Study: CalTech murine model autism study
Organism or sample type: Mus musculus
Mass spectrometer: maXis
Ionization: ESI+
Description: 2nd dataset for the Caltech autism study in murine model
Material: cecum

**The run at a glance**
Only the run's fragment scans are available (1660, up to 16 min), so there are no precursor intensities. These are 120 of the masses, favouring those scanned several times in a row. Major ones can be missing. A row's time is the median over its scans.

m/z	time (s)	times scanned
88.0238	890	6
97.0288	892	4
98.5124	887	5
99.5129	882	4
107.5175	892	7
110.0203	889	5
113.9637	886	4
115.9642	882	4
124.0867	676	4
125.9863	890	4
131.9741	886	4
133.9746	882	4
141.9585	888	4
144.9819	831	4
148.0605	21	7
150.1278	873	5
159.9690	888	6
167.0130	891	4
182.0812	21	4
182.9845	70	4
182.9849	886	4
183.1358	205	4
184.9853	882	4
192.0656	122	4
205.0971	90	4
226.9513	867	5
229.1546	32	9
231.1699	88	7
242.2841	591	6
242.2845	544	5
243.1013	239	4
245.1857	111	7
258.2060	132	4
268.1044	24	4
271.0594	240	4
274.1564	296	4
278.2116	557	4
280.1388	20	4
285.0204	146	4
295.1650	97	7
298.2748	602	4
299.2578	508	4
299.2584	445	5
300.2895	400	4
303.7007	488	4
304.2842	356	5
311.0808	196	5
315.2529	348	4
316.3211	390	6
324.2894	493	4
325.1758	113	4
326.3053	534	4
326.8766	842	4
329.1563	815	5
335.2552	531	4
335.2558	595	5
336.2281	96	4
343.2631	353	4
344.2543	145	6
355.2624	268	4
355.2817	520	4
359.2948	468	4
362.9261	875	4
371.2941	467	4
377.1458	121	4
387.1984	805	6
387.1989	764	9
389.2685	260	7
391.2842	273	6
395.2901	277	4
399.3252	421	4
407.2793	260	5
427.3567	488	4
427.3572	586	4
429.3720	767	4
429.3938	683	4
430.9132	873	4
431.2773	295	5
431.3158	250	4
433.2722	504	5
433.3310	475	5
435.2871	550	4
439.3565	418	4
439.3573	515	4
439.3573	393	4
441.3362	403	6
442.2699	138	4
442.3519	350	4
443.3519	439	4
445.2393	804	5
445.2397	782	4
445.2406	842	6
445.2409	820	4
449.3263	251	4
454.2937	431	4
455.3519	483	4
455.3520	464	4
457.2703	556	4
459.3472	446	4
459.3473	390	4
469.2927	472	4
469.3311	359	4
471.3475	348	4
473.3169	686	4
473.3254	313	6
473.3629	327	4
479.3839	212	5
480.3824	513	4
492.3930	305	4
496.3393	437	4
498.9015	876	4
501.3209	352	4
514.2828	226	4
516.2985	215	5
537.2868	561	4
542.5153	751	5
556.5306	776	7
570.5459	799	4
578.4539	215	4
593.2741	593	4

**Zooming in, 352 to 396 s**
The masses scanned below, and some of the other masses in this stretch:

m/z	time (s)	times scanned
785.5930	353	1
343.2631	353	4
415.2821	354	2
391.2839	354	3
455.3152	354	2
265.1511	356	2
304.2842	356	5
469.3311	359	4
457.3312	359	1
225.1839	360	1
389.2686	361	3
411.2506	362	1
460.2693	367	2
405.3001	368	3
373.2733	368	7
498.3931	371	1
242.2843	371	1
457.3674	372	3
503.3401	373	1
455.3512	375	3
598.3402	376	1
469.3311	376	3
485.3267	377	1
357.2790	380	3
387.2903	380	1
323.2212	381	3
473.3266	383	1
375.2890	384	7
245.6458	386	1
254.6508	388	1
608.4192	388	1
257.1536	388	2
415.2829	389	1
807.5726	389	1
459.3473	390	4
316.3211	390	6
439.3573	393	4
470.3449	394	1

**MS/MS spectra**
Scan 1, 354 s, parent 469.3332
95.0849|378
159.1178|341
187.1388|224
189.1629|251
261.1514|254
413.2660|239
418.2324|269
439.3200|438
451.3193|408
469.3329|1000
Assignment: Tentative composition C30H45O4+.

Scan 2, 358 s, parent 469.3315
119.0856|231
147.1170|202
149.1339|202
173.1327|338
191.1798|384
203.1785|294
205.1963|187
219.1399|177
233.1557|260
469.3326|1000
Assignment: Composition C30H45O4+; not identified further.

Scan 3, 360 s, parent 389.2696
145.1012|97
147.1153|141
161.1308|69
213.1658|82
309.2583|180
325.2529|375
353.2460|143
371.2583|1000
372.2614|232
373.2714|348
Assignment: Composition C24H37O4+; not identified further. Confidence 1.00.
Fragment ions:
371.2583 C24H35O3+ (H2O lost)
353.2460 C24H33O2+ (2 H2O lost)
325.2529 C23H33O+ (CH2O2 + H2O lost)
309.2583 C23H33+ (CH4O4 lost)
161.1308 C12H17+
147.1153 C11H15+
145.1012 C11H13+

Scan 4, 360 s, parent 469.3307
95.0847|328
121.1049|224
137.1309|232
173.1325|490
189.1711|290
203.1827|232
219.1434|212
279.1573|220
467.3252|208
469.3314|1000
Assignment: Tentative composition C30H45O4+. Much of the strong signal is not assigned to this ion.

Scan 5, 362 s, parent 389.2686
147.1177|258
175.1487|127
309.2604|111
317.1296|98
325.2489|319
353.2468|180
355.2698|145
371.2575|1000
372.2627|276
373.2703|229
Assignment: Composition C24H37O4+; not identified further. Confidence 0.99.
Candidates for C24H36O4 [M+H]+, with the chance of each:
3,12-Diketocholanic acid, CC(CCC(=O)O)C1CCC2C3CCC4CC(=O)CCC4(C)C3CC(=O)C12C, p=0.08
7,12-Dioxo-5beta-cholan-24-oic acid, CC(CCC(=O)O)C1CCC2C3C(=O)CC4CCCCC4(C)C3CC(=O)C12C, p=0.04
other, p=0.88
Fragment ions:
371.2575 C24H35O3+ (H2O lost)
353.2468 C24H33O2+ (2 H2O lost)
175.1487 C13H19+
147.1177 C11H15+

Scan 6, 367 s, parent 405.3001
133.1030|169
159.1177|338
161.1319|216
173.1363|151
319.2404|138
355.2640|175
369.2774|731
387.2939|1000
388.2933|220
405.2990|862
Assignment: C25H41O4+; most likely C25H40O4 as [M+H]+. No structure assigned. Confidence 0.90.
Fragment ions:
369.2774 C25H37O2+ (2 H2O lost)
355.2640 C24H35O2+
319.2404 C24H31+
161.1319 C12H17+
159.1177 C12H15+

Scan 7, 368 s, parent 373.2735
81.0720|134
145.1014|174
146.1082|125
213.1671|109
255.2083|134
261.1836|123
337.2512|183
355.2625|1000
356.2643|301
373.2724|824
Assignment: Composition C24H37O3+; not identified further. Confidence 1.00.
Fragment ions:
373.2724 C24H37O3+ precursor
355.2625 C24H35O2+ (H2O lost)
337.2512 C24H33O+ (2 H2O lost)
261.1836 C17H25O2+
255.2083 C19H27+
145.1014 C11H13+

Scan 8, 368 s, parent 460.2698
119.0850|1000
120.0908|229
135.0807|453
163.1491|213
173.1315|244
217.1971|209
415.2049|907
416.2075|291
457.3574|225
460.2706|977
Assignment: Small ions: 163.1491 C12H19+, 119.0850 C9H11+.

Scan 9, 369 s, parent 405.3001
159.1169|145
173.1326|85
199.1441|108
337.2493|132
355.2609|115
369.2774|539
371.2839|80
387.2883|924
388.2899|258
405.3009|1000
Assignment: Composition C25H41O4+; not identified further. Confidence 0.99. Class: Steroids and steroid derivatives.
Fragment ions:
405.3009 C25H41O4+ precursor
387.2883 C25H39O3+ (H2O lost)
369.2774 C25H37O2+ (2 H2O lost)
355.2609 C24H35O2+
337.2493 C24H33O+
173.1326 C13H17+
159.1169 C12H15+

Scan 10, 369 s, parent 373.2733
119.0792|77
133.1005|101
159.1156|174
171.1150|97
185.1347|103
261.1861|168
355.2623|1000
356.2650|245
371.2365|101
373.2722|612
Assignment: Composition C24H37O3+; not identified further. Confidence 1.00.
Fragment ions:
373.2722 C24H37O3+ precursor
355.2623 C24H35O2+ (H2O lost)
261.1861 C17H25O2+
159.1156 C12H15+
133.1005 C10H13+

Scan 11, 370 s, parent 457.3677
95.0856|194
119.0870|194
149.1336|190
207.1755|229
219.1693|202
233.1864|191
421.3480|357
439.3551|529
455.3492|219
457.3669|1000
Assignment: Composition C30H49O3+; not identified further.

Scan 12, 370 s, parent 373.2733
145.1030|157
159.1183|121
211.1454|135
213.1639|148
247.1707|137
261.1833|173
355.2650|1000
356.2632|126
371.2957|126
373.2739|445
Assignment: Composition C24H37O3+; not identified further. Confidence 0.99.
Fragment ions:
373.2739 C24H37O3+ precursor
355.2650 C24H35O2+ (H2O lost)
261.1833 C17H25O2+
247.1707 C16H23O2+
213.1639 C16H21+

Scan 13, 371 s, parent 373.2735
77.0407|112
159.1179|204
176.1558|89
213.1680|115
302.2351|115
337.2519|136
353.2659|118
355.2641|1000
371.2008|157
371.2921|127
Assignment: Composition C24H37O3+; not identified further. Confidence 0.99.
Fragment ions:
355.2641 C24H35O2+ (H2O lost)
337.2519 C24H33O+ (2 H2O lost)

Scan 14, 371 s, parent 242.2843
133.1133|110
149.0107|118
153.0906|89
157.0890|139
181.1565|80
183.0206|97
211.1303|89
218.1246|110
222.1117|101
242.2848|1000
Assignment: Tentative composition C16H36N+.

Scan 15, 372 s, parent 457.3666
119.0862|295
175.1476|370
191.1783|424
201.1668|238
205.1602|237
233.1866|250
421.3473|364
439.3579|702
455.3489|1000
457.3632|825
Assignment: C30H49O3+; most likely C30H48O3 as [M+H]+. No structure assigned. Confidence 0.92.
Fragment ions:
457.3632 C30H49O3+ precursor
439.3579 C30H47O2+ (H2O lost)
421.3473 C30H45O+ (2 H2O lost)
191.1783 C14H23+
175.1476 C13H19+
119.0862 C9H11+

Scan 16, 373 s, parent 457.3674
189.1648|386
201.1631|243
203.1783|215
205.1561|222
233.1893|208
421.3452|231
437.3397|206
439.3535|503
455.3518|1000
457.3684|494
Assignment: Composition C30H49O3+; not identified further. Confidence 1.00.
Fragment ions:
457.3684 C30H49O3+ precursor
439.3535 C30H47O2+ (H2O lost)
421.3452 C30H45O+ (2 H2O lost)
233.1893 C16H25O+
203.1783 C15H23+
201.1631 C15H21+
189.1648 C14H21+

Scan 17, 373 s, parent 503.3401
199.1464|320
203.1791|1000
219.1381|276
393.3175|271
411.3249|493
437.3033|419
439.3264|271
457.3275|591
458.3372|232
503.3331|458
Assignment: Composition C30H47O6+; not identified further. This scan alone may not settle the call.

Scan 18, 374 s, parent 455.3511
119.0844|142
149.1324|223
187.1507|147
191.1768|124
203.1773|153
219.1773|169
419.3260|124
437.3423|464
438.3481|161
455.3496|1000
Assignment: Composition C30H47O3+; not identified further.

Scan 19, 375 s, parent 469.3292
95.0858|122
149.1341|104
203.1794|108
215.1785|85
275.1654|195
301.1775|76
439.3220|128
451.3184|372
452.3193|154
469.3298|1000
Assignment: Tentative composition C30H45O4+. Confidence 0.60.
Fragment ions:
469.3298 C30H45O4+ precursor
451.3184 C30H43O3+ (H2O lost)
439.3220 C29H43O3+ (CH2O lost)
301.1775 C19H25O3+
275.1654 C17H23O3+
215.1785 C16H23+
203.1794 C15H23+
95.0858 C7H11+

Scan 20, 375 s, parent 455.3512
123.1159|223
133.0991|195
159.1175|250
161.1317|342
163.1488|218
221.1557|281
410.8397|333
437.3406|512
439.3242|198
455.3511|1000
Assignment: Composition C30H47O3+; not identified further. Confidence 1.00.
Fragment ions:
455.3511 C30H47O3+ precursor
437.3406 C30H45O2+ (H2O lost)
163.1488 C12H19+
161.1317 C12H17+
159.1175 C12H15+
123.1159 C9H15+

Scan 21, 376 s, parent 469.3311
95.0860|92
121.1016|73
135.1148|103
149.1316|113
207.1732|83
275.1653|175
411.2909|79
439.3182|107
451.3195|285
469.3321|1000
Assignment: Composition C30H45O4+; not identified further. Confidence 1.00.
Fragment ions:
469.3321 C30H45O4+ precursor
451.3195 C30H43O3+ (H2O lost)
439.3182 C29H43O3+ (CH2O lost)
411.2909 C27H39O3+ (C3H6O lost)
275.1653 C17H23O3+
207.1732 C14H23O+
149.1316 C11H17+
121.1016 C9H13+
95.0860 C7H11+

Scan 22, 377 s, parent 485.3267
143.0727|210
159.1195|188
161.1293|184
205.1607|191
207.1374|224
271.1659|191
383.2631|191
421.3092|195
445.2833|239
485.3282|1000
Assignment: Tentative composition C30H45O5+. Much of the strong signal is not assigned to this ion.

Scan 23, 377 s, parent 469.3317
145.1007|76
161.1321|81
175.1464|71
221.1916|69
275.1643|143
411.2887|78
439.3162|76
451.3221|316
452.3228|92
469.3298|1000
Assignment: Tentative composition C30H45O4+. Confidence 0.87.
Fragment ions:
451.3221 C30H43O3+ (H2O lost)
439.3162 C29H43O3+ (CH2O lost)
411.2887 C27H39O3+ (C3H6O lost)
275.1643 C17H23O3+
175.1464 C13H19+
161.1321 C12H17+
145.1007 C11H13+

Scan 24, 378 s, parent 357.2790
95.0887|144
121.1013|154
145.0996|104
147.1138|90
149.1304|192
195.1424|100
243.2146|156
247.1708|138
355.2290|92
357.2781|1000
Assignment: Composition C24H37O2+; not identified further. This scan alone may not settle the call.

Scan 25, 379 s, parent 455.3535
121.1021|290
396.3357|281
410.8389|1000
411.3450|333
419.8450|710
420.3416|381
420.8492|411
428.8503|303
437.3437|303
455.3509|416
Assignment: Tentative composition C30H47O3+. Much of the strong signal is not assigned to this ion.

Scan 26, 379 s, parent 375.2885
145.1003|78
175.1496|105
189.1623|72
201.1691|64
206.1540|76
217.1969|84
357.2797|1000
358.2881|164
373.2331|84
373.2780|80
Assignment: Composition C24H39O3+; not identified further. Confidence 1.00. Class: Steroids and steroid derivatives.
Fragment ions:
357.2797 C24H37O2+ (H2O lost)
189.1623 C14H21+
145.1003 C11H13+

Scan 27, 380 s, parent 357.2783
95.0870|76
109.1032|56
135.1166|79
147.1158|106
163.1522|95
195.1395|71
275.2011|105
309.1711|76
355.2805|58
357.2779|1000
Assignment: Composition C24H37O2+; not identified further.

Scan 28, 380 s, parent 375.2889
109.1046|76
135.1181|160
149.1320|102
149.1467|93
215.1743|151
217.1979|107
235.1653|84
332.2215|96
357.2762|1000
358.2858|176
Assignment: Composition C24H39O3+; not identified further. Confidence 1.00.
Fragment ions:
357.2762 C24H37O2+ (H2O lost)
149.1320 C11H17+

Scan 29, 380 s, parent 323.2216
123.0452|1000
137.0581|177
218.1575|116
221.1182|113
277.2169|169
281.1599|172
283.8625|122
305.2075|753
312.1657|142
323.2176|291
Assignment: Composition C19H31O4+; not identified further. This scan alone may not settle the call.

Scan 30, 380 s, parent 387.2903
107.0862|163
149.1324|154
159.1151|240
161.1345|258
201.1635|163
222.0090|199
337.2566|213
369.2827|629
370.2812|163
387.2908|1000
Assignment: Tentative composition C25H39O3+. Much of the strong signal is not assigned to this ion.

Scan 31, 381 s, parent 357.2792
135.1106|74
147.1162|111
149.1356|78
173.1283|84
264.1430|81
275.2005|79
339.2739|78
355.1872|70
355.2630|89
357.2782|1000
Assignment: Tentative composition C24H37O2+.

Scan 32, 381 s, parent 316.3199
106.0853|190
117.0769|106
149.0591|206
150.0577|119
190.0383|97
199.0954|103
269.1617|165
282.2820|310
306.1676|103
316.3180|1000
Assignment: Composition C19H42NO2+; not identified further. This scan alone may not settle the call.

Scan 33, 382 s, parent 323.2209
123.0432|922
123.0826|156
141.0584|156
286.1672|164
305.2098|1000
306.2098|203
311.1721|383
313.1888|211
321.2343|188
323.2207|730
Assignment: C19H31O4+; most likely C19H30O4 as [M+H]+. No structure assigned.

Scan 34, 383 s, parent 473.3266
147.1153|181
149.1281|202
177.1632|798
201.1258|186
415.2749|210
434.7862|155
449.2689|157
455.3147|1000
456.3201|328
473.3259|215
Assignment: Tentative composition C29H45O5+. Confidence 0.83.
Fragment ions:
473.3259 C29H45O5+ precursor
455.3147 C29H43O4+ (H2O lost)
201.1258 C14H17O+
177.1632 C13H21+
147.1153 C11H15+

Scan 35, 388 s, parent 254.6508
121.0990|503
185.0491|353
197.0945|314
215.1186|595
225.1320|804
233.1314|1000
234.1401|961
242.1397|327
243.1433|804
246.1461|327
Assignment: Unassigned.

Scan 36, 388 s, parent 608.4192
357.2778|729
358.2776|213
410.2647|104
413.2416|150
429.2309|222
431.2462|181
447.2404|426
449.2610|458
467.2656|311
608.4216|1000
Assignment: Unassigned.

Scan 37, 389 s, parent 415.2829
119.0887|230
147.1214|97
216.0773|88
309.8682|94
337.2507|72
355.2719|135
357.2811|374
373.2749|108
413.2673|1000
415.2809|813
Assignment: Composition C24H40NaO4+; not identified further. Another ion of the same compound would help confirm this.

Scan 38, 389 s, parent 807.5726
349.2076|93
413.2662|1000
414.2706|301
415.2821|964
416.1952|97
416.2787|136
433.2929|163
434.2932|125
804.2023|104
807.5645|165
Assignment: Composition C48H80NaO8+; not identified further. Confidence 1.00.

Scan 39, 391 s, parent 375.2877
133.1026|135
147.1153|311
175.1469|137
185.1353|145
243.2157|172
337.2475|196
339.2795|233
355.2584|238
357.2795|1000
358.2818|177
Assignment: Composition C24H39O3+; not identified further. Confidence 0.94. Class: Steroids and steroid derivatives.
Fragment ions:
357.2795 C24H37O2+ (H2O lost)
175.1469 C13H19+
147.1153 C11H15+

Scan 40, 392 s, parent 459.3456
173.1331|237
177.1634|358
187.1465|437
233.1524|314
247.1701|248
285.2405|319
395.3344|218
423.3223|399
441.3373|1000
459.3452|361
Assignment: C29H47O4+; most likely C29H46O4 as [M+H]+. No structure assigned. Confidence 0.77.
Fragment ions:
459.3452 C29H47O4+ precursor
441.3373 C29H45O3+ (H2O lost)
423.3223 C29H43O2+ (2 H2O lost)
285.2405 C17H33O3+
247.1701 C16H23O2+
233.1524 C15H21O2+
187.1465 C14H19+
177.1634 C13H21+
173.1331 C13H17+

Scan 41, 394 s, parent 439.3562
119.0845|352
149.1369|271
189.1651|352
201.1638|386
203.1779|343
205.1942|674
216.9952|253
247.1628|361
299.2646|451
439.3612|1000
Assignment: Unassigned.

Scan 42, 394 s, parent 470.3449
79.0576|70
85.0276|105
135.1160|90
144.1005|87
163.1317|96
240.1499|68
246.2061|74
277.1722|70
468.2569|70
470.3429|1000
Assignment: Fragments are those of a acylcarnitine. Mass fits CAR 19:2;O2, C26H47NO6, as [M+H]+. Only the carbons, unsaturation and extra oxygens of the chain are known.
Fragment ions:
470.3429 C26H48NO6+ precursor
246.2061 C13H28NO3+
163.1317 C8H19O3+
144.1005 C7H14NO2+
135.1160 C10H15+
85.0276 C4H5O2+

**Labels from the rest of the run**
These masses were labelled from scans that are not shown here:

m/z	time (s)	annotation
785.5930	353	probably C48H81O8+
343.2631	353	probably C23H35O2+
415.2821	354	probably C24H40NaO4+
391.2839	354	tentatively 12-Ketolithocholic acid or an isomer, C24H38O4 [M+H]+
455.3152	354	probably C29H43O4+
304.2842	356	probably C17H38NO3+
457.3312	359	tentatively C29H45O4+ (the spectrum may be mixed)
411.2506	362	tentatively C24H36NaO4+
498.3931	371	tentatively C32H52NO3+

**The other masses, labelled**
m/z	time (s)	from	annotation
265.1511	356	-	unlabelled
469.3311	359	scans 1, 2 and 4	tentatively C30H45O4+
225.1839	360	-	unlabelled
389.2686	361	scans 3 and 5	C24H37O4+
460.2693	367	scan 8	unlabelled
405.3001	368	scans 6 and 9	probably C25H40O4 [M+H]+
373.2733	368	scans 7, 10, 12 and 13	C24H37O3+
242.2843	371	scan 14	tentatively C16H36N+
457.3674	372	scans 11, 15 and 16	probably C30H48O3 [M+H]+
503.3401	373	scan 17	probably C30H47O6+
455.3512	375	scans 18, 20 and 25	probably C30H47O3+
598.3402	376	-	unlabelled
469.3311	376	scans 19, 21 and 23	tentatively C30H45O4+
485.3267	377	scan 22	tentatively C30H45O5+ (the spectrum may be mixed)
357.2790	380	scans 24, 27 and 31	probably C24H37O2+
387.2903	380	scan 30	tentatively C25H39O3+ (the spectrum may be mixed)
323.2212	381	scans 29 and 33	probably C19H30O4 [M+H]+
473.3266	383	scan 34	tentatively C29H45O5+
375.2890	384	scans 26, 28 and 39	C24H39O3+
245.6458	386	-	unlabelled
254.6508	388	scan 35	unlabelled
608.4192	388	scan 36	unlabelled
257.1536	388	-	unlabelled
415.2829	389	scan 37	probably C24H40NaO4+
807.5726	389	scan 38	C48H80NaO8+
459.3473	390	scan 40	probably C29H46O4 [M+H]+
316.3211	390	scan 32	probably C19H42NO2+
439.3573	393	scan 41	unlabelled
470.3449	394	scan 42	CAR 19:2;O2, C26H47NO6 [M+H]+